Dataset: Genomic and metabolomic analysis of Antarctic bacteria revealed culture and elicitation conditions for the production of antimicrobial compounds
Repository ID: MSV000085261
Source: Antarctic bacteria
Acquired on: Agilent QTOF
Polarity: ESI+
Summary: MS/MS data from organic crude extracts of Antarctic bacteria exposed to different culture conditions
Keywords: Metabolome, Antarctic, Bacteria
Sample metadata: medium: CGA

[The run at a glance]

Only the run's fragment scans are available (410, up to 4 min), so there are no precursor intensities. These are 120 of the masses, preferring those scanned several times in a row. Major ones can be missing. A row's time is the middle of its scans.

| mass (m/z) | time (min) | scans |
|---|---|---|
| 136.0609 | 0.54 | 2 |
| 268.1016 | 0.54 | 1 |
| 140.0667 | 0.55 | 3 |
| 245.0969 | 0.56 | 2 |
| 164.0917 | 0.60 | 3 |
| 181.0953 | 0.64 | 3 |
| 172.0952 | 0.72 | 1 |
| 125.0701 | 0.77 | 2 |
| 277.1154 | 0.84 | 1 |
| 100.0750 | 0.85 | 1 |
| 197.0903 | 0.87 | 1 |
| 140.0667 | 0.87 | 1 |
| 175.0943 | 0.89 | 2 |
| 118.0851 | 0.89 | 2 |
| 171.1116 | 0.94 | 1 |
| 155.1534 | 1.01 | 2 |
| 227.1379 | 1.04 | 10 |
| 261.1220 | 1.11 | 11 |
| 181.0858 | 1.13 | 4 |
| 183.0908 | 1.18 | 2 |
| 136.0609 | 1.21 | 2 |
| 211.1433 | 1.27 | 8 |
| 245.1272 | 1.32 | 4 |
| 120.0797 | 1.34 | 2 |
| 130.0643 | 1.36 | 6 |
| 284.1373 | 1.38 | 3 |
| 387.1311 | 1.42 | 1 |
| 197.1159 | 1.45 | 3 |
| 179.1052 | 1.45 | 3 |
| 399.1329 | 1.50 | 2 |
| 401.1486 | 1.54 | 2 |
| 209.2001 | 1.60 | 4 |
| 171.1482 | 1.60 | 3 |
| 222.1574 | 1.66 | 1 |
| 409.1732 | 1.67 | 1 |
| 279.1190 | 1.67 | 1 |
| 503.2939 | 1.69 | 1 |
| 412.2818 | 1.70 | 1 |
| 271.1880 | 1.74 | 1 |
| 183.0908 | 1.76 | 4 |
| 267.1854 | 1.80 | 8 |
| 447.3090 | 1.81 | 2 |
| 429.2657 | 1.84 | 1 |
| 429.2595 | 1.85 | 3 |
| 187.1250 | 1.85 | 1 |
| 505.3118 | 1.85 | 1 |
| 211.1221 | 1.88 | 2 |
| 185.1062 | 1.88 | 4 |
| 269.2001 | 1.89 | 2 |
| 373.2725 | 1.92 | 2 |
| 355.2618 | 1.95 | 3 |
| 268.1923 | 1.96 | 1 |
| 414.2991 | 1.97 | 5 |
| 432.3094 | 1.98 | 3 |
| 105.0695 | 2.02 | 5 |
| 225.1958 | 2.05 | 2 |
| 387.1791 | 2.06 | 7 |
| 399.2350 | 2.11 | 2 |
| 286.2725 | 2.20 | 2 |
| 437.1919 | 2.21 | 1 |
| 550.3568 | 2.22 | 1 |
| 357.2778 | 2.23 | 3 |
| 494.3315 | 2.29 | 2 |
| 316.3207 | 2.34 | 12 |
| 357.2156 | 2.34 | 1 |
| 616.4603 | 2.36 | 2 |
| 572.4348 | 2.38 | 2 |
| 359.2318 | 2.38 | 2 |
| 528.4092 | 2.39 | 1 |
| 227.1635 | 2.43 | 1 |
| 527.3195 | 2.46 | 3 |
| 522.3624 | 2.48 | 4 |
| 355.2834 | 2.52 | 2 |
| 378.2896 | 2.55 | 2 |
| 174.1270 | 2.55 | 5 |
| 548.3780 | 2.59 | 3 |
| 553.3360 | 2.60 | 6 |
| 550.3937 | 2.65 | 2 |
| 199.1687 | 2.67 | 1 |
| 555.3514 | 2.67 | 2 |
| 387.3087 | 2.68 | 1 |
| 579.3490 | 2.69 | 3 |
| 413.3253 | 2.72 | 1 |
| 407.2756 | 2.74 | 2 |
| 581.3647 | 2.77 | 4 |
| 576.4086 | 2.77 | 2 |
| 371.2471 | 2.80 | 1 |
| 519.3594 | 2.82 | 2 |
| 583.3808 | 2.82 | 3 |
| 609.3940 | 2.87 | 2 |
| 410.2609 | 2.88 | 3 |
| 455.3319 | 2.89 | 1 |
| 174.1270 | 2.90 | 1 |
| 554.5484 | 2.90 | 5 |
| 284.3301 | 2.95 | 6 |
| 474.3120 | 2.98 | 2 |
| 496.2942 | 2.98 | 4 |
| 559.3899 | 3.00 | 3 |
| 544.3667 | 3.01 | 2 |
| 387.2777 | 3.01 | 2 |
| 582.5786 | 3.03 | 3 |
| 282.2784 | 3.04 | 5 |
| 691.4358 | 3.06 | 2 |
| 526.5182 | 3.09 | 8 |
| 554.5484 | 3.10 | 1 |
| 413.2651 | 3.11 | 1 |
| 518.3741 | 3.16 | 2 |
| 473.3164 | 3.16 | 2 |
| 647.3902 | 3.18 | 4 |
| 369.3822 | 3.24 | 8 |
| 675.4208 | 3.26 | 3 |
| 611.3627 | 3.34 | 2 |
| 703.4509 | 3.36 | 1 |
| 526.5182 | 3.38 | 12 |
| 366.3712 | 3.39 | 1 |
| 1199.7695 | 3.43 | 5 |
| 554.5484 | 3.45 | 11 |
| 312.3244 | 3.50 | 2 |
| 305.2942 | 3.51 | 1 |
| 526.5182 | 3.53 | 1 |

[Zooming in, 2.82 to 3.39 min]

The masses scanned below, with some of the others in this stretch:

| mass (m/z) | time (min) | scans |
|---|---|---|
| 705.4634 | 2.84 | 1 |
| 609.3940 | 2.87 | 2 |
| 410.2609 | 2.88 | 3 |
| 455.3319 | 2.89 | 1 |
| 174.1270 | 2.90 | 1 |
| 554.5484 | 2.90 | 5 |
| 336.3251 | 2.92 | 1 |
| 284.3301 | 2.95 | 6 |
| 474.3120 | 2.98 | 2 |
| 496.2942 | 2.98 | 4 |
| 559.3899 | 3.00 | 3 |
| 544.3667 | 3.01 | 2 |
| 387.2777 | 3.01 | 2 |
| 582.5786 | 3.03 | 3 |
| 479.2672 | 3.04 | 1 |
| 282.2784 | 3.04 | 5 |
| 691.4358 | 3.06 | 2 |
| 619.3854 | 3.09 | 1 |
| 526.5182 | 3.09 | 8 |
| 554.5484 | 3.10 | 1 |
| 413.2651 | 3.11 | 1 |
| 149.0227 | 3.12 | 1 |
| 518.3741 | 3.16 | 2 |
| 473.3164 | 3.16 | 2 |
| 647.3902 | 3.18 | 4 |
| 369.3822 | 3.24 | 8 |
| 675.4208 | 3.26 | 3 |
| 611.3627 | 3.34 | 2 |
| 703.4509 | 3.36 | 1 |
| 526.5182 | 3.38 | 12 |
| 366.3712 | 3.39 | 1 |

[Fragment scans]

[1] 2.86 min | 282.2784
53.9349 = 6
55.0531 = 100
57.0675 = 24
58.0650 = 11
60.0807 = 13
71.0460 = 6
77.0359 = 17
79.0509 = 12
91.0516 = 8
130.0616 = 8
The ion is C18H36NO+. This scan alone may not settle the call.
Annotated peaks:
- 60.0807: C3H10N+
- 58.0650: C3H8N+
- 55.0531: C4H7+

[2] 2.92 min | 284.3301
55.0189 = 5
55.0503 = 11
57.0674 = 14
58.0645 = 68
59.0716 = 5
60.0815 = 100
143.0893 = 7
Likely cetrimonium, CCCCCCCCCCCCCCCC[N+](C)(C)C or a close isomer (C19H42N, [M]+). Likely class: Organonitrogen compounds.
Annotated peaks:
- 60.0815: C3H10N+
- 58.0645: C3H8N+

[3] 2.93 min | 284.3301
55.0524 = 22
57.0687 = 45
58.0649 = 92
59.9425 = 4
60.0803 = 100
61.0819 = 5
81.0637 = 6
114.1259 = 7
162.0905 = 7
Likely cetrimonium, CCCCCCCCCCCCCCCC[N+](C)(C)C or a close isomer (C19H42N, [M]+). Likely class: Organonitrogen compounds.
Annotated peaks:
- 114.1259: C7H16N+
- 60.0803: C3H10N+
- 58.0649: C3H8N+
- 57.0687: C4H9+

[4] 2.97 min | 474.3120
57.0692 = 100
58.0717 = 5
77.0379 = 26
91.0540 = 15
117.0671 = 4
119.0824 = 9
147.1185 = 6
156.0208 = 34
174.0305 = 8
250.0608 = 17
Best ion formula, uncertain: C28H45NO3P+. Likely class: Benzene and substituted derivatives.
Possible structures for C28H44NO3P [M+H]+ (probability):
- CC(C)(C)c1ccc(OP(N)(=O)Oc2ccc(C(C)(C)C)cc2C(C)(C)C)c(C(C)(C)C)c1 (in silico): 0.15
- none of these: 0.85
Annotated peaks:
- 250.0608: C12H13NO3P+
- 174.0305: C6H9NO3P+
- 91.0540: C7H7+
- 77.0379: C6H5+
- 57.0692: C4H9+

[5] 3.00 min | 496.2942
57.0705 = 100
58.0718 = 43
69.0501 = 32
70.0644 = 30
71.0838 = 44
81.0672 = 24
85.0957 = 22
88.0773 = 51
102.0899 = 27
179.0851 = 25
Best ion formula, uncertain: C28H44NNaO3P+. Another ion of the same compound would help confirm this.

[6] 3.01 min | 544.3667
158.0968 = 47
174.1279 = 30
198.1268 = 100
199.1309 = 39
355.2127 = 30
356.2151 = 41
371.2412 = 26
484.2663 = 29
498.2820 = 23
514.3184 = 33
Likely formula C38H45N3 ([M+H]+, ion C38H46N3+). This scan alone may not settle the call.
Annotated peaks:
- 514.3184: C36H40N3+
- 355.2127: C25H27N2+
- 198.1268: C14H16N+
- 174.1279: C12H16N+
- 158.0968: C11H12N+

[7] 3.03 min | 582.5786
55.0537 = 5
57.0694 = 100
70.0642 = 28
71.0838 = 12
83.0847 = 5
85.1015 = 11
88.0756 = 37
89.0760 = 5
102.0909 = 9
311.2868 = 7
Candidate ion formulas, none certain: C37H76NO3+, score 0.78. If right, neutral C37H75NO3, [M+H]+. Under C37H76NO3+: fragment formulas: 102.0909 C5H12NO+, 88.0756 C4H10NO+, 85.1015 C6H13+, 83.0847 C6H11+, 71.0838 C5H11+, 70.0642 C4H8N+, 57.0694 C4H9+, 55.0537 C4H7+.

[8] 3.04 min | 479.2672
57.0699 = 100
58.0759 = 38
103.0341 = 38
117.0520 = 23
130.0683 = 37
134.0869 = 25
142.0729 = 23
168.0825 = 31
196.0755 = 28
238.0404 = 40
Best ion formula, uncertain: C28H41NaO3P+. Another ion of the same compound would help confirm this.

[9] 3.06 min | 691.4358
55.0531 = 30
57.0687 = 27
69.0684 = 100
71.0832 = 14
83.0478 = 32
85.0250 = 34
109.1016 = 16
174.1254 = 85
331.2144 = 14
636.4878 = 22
Fragments with one fitting formula: 109.1016 C8H13+, 69.0684 C5H9+, 57.0687 C4H9+, 55.0531 C4H7+.

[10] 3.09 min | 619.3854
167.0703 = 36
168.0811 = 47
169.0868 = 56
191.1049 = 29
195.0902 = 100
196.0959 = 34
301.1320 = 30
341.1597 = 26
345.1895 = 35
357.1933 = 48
Likely formula C41H50N2O3 ([M+H]+, ion C41H51N2O3+).
Annotated peaks:
- 357.1933: C24H25N2O+
- 301.1320: C20H17N2O+
- 195.0902: C13H11N2+
- 191.1049: C12H15O2+
- 169.0868: C9H13O3+
- 168.0811: C12H10N+
- 167.0703: C9H11O3+

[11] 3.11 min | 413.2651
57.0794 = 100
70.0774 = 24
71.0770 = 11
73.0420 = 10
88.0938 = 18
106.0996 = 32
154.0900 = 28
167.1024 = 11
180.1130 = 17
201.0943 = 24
Best ion formula, uncertain: C24H38NaO4+. This scan alone may not settle the call. Much of the strong signal is not assigned to this ion.

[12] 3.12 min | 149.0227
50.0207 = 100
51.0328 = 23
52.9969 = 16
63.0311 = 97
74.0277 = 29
Best ion formula, uncertain: C8H5O3+. Much of the strong signal is not assigned to this ion.

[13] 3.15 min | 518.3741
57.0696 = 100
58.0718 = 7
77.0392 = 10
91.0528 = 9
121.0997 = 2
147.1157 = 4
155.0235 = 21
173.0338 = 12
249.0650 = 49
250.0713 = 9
Likely formula C31H49O3P ([M+NH4]+, ion C31H53NO3P+). Likely class: Benzene and substituted derivatives.
Annotated peaks:
- 249.0650: C13H14O3P+
- 147.1157: C11H15+
- 91.0528: C7H7+
- 77.0392: C6H5+
- 57.0696: C4H9+

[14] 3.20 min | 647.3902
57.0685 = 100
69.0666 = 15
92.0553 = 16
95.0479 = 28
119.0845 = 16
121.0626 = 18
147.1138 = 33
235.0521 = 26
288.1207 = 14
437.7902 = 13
Fragments with one fitting formula: 57.0685 C4H9+.

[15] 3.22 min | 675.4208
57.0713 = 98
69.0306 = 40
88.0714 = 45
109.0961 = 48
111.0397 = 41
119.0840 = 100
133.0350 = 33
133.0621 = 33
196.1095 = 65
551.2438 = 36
Fragments with one fitting formula: 57.0713 C4H9+.

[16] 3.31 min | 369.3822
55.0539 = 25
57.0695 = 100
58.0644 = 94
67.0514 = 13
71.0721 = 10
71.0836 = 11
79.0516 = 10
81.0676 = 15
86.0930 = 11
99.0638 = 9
Candidate ion formulas, none certain: C23H49N2O+, score 0.35. Fragments with one fitting formula: 58.0644 C3H8N+, 57.0695 C4H9+, 55.0539 C4H7+.

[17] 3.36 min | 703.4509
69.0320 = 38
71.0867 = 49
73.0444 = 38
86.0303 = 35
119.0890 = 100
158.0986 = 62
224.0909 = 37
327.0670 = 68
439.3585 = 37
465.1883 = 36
Fragments with one fitting formula: 71.0867 C5H11+.

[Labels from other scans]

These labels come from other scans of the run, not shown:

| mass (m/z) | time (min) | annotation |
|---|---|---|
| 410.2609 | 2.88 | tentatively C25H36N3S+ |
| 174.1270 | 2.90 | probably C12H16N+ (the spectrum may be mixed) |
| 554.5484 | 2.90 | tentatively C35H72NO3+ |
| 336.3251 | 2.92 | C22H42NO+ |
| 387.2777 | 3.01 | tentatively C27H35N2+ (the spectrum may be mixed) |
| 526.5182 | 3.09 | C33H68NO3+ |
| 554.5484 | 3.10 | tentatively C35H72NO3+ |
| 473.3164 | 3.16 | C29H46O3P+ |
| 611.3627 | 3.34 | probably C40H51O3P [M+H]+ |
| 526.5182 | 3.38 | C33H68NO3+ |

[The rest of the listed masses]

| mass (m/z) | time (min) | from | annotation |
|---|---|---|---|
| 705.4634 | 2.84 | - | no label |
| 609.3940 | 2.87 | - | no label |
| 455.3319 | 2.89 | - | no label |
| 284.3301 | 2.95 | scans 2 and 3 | likely cetrimonium or an isomer, C19H42N [M]+, usually a lab contaminant |
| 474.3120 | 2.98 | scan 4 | tentatively C28H45NO3P+ |
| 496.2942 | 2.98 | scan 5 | tentatively C28H44NNaO3P+ |
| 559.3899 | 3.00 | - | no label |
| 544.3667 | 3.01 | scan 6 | probably C38H45N3 [M+H]+ |
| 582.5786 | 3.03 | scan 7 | no label |
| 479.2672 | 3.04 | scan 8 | tentatively C28H41NaO3P+ |
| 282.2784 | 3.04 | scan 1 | probably C18H36NO+ |
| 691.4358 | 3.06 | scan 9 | no label |
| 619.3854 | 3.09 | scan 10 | probably C41H50N2O3 [M+H]+ |
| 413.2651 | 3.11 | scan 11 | tentatively C24H38NaO4+ (the spectrum may be mixed) |
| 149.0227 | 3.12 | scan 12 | tentatively C8H5O3+ (the spectrum may be mixed) |
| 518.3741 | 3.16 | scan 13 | probably C31H49O3P [M+NH4]+ |
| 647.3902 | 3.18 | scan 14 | no label |
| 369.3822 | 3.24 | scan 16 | no label |
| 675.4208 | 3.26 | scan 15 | no label |
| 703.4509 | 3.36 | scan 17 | no label |
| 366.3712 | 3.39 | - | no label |